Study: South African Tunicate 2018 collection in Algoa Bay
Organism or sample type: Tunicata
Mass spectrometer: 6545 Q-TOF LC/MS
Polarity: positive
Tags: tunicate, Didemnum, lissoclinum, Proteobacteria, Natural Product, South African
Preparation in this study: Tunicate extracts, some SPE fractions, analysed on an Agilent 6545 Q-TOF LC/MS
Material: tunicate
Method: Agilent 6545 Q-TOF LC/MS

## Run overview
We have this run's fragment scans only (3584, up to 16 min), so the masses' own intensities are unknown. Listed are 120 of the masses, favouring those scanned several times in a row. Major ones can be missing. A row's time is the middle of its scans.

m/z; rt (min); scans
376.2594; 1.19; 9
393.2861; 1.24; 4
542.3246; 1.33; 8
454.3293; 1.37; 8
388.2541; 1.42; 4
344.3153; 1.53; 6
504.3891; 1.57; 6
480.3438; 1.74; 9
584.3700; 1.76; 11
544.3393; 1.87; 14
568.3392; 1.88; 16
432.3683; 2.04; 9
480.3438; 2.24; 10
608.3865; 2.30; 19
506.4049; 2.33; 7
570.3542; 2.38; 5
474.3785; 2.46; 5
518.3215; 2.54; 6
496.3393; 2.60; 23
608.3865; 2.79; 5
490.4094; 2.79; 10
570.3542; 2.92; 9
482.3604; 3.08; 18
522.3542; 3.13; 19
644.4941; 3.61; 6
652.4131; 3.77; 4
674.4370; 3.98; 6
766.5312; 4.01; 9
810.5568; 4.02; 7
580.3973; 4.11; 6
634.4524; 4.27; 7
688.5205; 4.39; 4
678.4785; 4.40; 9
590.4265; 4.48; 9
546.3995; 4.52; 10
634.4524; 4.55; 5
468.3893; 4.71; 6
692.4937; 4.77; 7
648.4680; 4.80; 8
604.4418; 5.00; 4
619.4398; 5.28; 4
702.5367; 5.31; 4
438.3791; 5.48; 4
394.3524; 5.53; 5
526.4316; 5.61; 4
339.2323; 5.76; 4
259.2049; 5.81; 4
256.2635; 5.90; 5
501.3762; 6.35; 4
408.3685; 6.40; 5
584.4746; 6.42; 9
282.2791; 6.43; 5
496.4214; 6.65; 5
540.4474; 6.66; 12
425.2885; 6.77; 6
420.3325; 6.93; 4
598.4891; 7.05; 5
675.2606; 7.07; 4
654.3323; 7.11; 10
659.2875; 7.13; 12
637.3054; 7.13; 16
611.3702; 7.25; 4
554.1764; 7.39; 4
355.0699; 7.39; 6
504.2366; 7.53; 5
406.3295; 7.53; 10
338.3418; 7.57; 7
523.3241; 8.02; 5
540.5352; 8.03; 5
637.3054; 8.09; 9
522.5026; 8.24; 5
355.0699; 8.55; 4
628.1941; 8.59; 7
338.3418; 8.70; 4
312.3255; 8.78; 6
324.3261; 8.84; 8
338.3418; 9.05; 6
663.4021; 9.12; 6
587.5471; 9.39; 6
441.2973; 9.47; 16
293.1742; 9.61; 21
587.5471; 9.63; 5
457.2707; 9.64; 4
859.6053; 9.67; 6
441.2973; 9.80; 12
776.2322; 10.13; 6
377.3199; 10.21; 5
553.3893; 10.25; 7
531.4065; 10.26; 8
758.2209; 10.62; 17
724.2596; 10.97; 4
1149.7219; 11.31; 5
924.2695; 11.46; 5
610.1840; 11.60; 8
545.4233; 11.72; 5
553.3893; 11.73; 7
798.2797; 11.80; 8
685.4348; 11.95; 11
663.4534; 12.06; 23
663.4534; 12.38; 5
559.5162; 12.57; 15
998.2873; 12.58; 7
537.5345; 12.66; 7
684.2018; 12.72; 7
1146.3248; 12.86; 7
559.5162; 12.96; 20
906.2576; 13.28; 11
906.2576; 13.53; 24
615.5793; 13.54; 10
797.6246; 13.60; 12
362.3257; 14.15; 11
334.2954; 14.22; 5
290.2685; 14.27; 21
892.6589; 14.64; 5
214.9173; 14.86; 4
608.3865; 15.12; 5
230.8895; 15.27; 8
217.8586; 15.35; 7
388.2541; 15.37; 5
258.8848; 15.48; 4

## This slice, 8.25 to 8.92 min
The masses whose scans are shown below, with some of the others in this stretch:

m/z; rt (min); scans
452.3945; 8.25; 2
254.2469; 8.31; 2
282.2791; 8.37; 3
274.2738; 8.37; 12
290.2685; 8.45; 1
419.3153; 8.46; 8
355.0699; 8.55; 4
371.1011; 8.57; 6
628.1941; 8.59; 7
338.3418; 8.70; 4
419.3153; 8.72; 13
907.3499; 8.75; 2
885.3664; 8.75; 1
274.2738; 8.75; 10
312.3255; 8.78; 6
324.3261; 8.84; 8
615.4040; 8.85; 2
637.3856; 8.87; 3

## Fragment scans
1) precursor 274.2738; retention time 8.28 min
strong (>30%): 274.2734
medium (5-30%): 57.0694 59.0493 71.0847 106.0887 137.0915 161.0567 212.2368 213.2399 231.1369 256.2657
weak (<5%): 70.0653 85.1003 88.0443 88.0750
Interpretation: Composition C16H36NO2+; not identified further.

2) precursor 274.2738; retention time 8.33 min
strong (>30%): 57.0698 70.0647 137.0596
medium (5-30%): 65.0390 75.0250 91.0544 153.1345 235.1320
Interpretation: Composition C16H36NO2+; not identified further.
Peaks: m/z 57.0698 C4H9+ | m/z 65.0390 C5H5+ | m/z 70.0647 C4H8N+

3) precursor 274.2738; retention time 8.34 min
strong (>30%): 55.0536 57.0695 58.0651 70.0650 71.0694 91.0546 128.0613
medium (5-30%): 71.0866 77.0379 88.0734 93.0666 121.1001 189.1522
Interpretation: [M+H]+ of C16H35NO2; a weak lead is Lauryldiethanolamine, CCCCCCCCCCCCN(CCO)CCO or something close to it.
Peaks: m/z 55.0536 C4H7+ | m/z 57.0695 C4H9+ | m/z 58.0651 C3H8N+ | m/z 70.0650 C4H8N+ | m/z 121.1001 C9H13+
Possible structures for C16H35NO2 [M+H]+ (probability): Lauryldiethanolamine, CCCCCCCCCCCCN(CCO)CCO 44% | 3-[decyl(3-hydroxypropyl)amino]propan-1-ol, CCCCCCCCCCN(CCCO)CCCO 5% | other 51%

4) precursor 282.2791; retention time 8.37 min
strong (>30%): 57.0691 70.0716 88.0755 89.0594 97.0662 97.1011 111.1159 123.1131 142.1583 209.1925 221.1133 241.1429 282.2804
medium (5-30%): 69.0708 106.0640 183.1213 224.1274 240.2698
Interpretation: Ion C18H36NO+, likely [M+H]+ of C18H35NO; structure open.

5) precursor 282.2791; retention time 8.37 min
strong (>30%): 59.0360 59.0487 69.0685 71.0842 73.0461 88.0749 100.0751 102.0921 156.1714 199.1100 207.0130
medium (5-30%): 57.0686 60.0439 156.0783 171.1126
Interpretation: Ion C18H36NO+, likely [M+H]+ of C18H35NO; structure open.

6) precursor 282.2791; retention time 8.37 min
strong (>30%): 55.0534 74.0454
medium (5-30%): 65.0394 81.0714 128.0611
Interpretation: Ion formula probably C18H36NO+.
Peaks: m/z 55.0534 C4H7+ | m/z 65.0394 C5H5+
Possible structures for C18H35NO [M+H]+ (probability): 2-Amino-3,14-octadecadien-1-ol, CCCC=CCCCCCCCCCC=CC(N)CO 8% | other 92%

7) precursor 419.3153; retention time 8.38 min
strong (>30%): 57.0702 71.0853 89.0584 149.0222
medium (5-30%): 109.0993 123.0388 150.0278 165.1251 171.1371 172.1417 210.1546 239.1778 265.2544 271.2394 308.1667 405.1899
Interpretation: Ion C26H43O4+, likely [M+H]+ of C26H42O4; structure open.

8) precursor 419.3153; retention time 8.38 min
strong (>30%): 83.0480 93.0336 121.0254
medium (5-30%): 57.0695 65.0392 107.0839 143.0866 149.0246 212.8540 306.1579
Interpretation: Ion C26H43O4+, likely [M+H]+ of C26H42O4; structure open.

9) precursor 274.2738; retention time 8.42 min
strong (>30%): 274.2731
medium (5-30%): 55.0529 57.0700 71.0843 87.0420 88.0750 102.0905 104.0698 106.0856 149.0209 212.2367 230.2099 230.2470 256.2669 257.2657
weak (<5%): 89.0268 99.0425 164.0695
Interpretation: [M+H]+ of C16H35NO2; a weak lead is Lauryldiethanolamine, CCCCCCCCCCCCN(CCO)CCO or something close to it.
Peaks: m/z 57.0700 C4H9+ | m/z 88.0750 C4H10NO+ (loss of C12H26O) | m/z 102.0905 C5H12NO+ (loss of C11H24O) | m/z 104.0698 C4H10NO2+ (loss of C12H26) | m/z 106.0856 C4H12NO2+ (loss of C12H24) | m/z 212.2367 C14H30N+ (loss of C2H6O2) | m/z 230.2470 C14H32NO+ (loss of C2H4O) | m/z 274.2731 precursor
Possible structures (probability): Lauryldiethanolamine, CCCCCCCCCCCCN(CCO)CCO as [M+H]+ 44% | Palmitic acid, CCCCCCCCCCCCCCCC(=O)O as [M+NH4]+ 10% | other 46%

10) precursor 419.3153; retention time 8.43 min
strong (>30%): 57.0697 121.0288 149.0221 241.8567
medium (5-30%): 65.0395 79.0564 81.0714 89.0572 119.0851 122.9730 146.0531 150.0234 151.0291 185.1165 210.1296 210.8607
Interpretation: Composition C26H43O4+; not identified further. This scan alone may not settle the call.

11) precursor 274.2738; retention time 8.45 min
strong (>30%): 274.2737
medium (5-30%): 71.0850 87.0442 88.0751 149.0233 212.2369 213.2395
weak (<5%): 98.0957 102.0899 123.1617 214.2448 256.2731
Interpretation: Composition C16H36NO2+; not identified further.
Peaks: m/z 71.0850 C5H11+ | m/z 87.0442 C4H7O2+ | m/z 88.0751 C4H10NO+ (loss of C12H26O) | m/z 98.0957 C6H12N+ | m/z 212.2369 C14H30N+ (loss of C2H6O2) | m/z 274.2737 precursor

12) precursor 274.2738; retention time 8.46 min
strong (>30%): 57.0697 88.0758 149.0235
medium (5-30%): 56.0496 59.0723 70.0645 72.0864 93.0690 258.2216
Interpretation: Composition C16H36NO2+; not identified further.
Peaks: m/z 57.0697 C4H9+ | m/z 93.0690 C7H9+

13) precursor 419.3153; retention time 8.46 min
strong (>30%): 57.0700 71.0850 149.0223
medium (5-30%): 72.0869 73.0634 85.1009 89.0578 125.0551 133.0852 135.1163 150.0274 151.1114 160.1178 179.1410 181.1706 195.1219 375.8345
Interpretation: [M+H]+ of C26H42O4; a weak lead is Diisononyl phthalate, CC(C)CCCCCCOC(=O)c1ccccc1C(=O)OCCCCCCC(C)C or something close to it. This scan alone may not settle the call.
Peaks: m/z 57.0700 C4H9+ | m/z 71.0850 C5H11+ | m/z 85.1009 C6H13+ | m/z 135.1163 C10H15+ | m/z 149.0223 C8H5O3+ | m/z 151.1114 C10H15O+
Possible structures for C26H42O4 [M+H]+ (probability): Diisononyl phthalate, CC(C)CCCCCCOC(=O)c1ccccc1C(=O)OCCCCCCC(C)C 34% | Bis(3,5,5-trimethylhexyl) phthalate, CC(CCOC(=O)c1ccccc1C(=O)OCCC(C)CC(C)(C)C)CC(C)(C)C 8% | CC(C)CCCCCCCOC(=O)c1ccccc1C(=O)OCCCCCC(C)C 6% | Dinonyl phthalate, CCCCCCCCCOC(=O)c1ccccc1C(=O)OCCCCCCCCC 3% | bis(2,6-dimethylheptyl) benzene-1,2-dicarboxylate, CC(C)CCCC(C)COC(=O)c1ccccc1C(=O)OCC(C)CCCC(C)C 3% | other 46%

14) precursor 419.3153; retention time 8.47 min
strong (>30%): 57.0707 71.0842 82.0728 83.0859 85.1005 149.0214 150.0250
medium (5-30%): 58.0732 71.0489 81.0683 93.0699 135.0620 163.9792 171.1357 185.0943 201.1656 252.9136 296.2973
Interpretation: Composition C26H43O4+; not identified further.

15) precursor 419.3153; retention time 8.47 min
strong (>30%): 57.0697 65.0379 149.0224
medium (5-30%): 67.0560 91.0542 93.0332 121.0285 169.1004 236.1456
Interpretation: Ion C26H43O4+, likely [M+H]+ of C26H42O4; structure open. Class: Benzene and substituted derivatives.
Peaks: m/z 57.0697 C4H9+ | m/z 65.0379 C5H5+ | m/z 91.0542 C7H7+ | m/z 93.0332 C6H5O+ | m/z 121.0285 C7H5O2+ | m/z 149.0224 C8H5O3+ | m/z 169.1004 C13H13+
Possible structures for C26H42O4 [M+H]+ (probability): Diisononyl phthalate, CC(C)CCCCCCOC(=O)c1ccccc1C(=O)OCCCCCCC(C)C 25% | Bis(3,5,5-trimethylhexyl) phthalate, CC(CCOC(=O)c1ccccc1C(=O)OCCC(C)CC(C)(C)C)CC(C)(C)C 9% | CC(C)CCCCCCCCOC(=O)c1ccccc1C(=O)OCCCCC(C)C 9% | CC(C)CCCCCCCOC(=O)c1ccccc1C(=O)OCCCCCC(C)C 7% | Octyl decyl phthalate, CCCCCCCCCCOC(=O)c1ccccc1C(=O)OCCCCCCCC 5% | other 45%

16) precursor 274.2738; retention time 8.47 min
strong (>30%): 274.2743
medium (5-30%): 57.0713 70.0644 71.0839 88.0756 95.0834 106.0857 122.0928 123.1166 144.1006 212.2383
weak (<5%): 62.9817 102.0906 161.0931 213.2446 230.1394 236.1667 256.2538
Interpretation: Composition C16H36NO2+; not identified further.

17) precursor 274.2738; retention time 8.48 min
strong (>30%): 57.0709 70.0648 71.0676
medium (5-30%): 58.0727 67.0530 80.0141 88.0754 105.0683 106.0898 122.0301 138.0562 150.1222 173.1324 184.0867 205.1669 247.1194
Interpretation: Ion C16H36NO2+, likely [M+H]+ of C16H35NO2; structure open.

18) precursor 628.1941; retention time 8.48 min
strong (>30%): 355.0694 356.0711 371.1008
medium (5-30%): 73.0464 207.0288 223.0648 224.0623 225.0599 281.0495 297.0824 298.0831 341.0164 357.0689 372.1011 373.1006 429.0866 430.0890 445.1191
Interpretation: Reads as siloxane background ion.

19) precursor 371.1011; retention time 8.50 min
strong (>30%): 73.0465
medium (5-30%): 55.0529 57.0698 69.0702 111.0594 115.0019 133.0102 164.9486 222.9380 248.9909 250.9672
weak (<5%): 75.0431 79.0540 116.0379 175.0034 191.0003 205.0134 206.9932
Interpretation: Reads as siloxane background ion.

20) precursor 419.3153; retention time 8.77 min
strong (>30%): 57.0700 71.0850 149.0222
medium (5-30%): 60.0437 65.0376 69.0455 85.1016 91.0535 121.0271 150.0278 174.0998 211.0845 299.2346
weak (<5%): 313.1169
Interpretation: Ion C26H43O4+, likely [M+H]+ of C26H42O4; structure open. This scan alone may not settle the call.
Peaks: m/z 57.0700 C4H9+ | m/z 65.0376 C5H5+ | m/z 71.0850 C5H11+ | m/z 85.1016 C6H13+ | m/z 91.0535 C7H7+
Possible structures for C26H42O4 [M+H]+ (probability): Diisononyl phthalate, CC(C)CCCCCCOC(=O)c1ccccc1C(=O)OCCCCCCC(C)C 19% | Octyl decyl phthalate, CCCCCCCCCCOC(=O)c1ccccc1C(=O)OCCCCCCCC 5% | Dinonyl phthalate, CCCCCCCCCOC(=O)c1ccccc1C(=O)OCCCCCCCCC 4% | CC(C)CCCCCCCOC(=O)c1ccccc1C(=O)OCCCCCC(C)C 3% | other 69%

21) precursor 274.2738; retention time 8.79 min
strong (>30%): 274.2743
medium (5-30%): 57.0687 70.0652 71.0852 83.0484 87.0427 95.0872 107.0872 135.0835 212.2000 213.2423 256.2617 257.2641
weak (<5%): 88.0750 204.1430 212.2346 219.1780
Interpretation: Ion C16H36NO2+, likely [M+H]+ of C16H35NO2; structure open.

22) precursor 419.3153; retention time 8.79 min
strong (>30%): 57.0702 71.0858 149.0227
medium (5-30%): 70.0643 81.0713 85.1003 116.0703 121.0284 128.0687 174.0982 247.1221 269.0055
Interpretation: By mass alone: 116.0703 C5H10NO2+, 85.1003 C6H13+, 71.0858 C5H11+, 70.0643 C4H8N+, 57.0702 C4H9+. Possible markers: 70.0643 (proline immonium). No confident formula. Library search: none.

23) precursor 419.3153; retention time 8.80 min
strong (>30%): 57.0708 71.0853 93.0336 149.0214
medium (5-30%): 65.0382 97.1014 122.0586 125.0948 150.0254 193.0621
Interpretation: Composition C26H43O4+; not identified further. This scan alone may not settle the call.

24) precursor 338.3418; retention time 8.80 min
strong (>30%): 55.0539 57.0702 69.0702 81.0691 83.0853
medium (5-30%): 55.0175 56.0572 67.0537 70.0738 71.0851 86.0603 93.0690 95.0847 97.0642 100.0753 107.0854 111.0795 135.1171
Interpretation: Ion C22H44NO+, likely [M+H]+ of C22H43NO; structure open.
Peaks: m/z 55.0175 C3H3O+ | m/z 55.0539 C4H7+ | m/z 57.0702 C4H9+ | m/z 67.0537 C5H7+ | m/z 69.0702 C5H9+ | m/z 71.0851 C5H11+ | m/z 81.0691 C6H9+ | m/z 83.0853 C6H11+ | m/z 86.0603 C4H8NO+ | m/z 93.0690 C7H9+ | m/z 95.0847 C7H11+ | m/z 97.0642 C6H9O+ | m/z 100.0753 C5H10NO+ | m/z 107.0854 C8H11+ | m/z 111.0795 C7H11O+ | m/z 135.1171 C10H15+

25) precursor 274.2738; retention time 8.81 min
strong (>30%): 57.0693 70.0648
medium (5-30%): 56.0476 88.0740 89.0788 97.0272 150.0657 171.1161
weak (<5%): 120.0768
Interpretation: [M+H]+ of C16H35NO2; a weak lead is Lauryldiethanolamine, CCCCCCCCCCCCN(CCO)CCO or something close to it. This scan alone may not settle the call.
Peaks: m/z 57.0693 C4H9+ | m/z 70.0648 C4H8N+
Possible structures (probability): Lauryldiethanolamine, CCCCCCCCCCCCN(CCO)CCO as [M+H]+ 39% | Palmitic acid, CCCCCCCCCCCCCCCC(=O)O as [M+NH4]+ 7% | other 54%

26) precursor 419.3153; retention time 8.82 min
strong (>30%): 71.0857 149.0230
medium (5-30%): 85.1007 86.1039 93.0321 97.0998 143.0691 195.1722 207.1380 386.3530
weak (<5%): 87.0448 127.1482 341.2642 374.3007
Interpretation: Tentative formulas, best first: C26H43O4+ 0.80. If right, neutral C26H42O4, [M+H]+. If C26H43O4+: fragments: 207.1380 C13H19O2+, 149.0230 C8H5O3+, 127.1482 C9H19+, 87.0448 C4H7O2+, 85.1007 C6H13+, 71.0857 C5H11+. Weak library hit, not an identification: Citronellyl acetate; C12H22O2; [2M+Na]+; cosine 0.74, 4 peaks.

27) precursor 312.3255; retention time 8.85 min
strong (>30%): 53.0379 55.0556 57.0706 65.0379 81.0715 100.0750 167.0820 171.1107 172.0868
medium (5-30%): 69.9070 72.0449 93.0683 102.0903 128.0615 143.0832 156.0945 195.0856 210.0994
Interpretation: Composition C20H42NO+; not identified further. This scan alone may not settle the call.

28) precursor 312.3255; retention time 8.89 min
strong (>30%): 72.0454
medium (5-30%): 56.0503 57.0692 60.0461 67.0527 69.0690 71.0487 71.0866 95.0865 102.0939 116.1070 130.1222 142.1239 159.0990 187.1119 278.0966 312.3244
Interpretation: Composition C20H42NO+; not identified further. This scan alone may not settle the call.

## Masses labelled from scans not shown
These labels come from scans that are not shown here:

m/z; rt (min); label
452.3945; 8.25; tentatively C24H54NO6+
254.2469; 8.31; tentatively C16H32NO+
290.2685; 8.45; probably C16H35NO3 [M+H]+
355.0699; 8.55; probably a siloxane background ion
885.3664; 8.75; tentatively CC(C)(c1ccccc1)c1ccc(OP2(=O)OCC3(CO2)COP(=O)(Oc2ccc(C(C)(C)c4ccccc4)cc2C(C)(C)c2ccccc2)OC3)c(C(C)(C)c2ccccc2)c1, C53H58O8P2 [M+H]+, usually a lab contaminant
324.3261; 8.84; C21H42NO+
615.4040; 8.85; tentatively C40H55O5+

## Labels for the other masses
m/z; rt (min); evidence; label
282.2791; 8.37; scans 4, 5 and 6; probably C18H35NO [M+H]+
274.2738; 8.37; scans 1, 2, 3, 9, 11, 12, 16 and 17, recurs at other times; tentatively Lauryldiethanolamine or an isomer, C16H35NO2 [M+H]+, usually a lab contaminant (perhaps background, or a peak's tail)
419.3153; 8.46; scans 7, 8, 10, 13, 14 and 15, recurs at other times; tentatively Diisononyl phthalate or an isomer, C26H42O4 [M+H]+, usually a lab contaminant (perhaps background, or a peak's tail)
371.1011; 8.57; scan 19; probably a siloxane background ion
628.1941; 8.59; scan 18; probably a siloxane background ion
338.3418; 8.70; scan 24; probably C22H43NO [M+H]+
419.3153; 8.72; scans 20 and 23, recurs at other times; probably C26H42O4 [M+H]+ (perhaps background, or a peak's tail)
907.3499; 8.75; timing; probably [M+Na]+ of the molecule that gives 885.3664 (C53H58O8P2), usually a lab contaminant
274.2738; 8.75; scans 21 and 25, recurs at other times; tentatively Lauryldiethanolamine or an isomer, C16H35NO2 [M+H]+, usually a lab contaminant (perhaps background, or a peak's tail)
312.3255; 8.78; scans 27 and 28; probably C20H42NO+
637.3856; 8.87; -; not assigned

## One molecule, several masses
- At 8.75 min, 2 masses probably come from one molecule, tentatively CC(C)(c1ccccc1)c1ccc(OP2(=O)OCC3(CO2)COP(=O)(Oc2ccc(C(C)(C)c4ccccc4)cc2C(C)(C)c2ccccc2)OC3)c(C(C)(C)c2ccccc2)c1 (C53H58O8P2), usually a lab contaminant: 885.3664 [M+H]+ and 907.3499 [M+Na]+.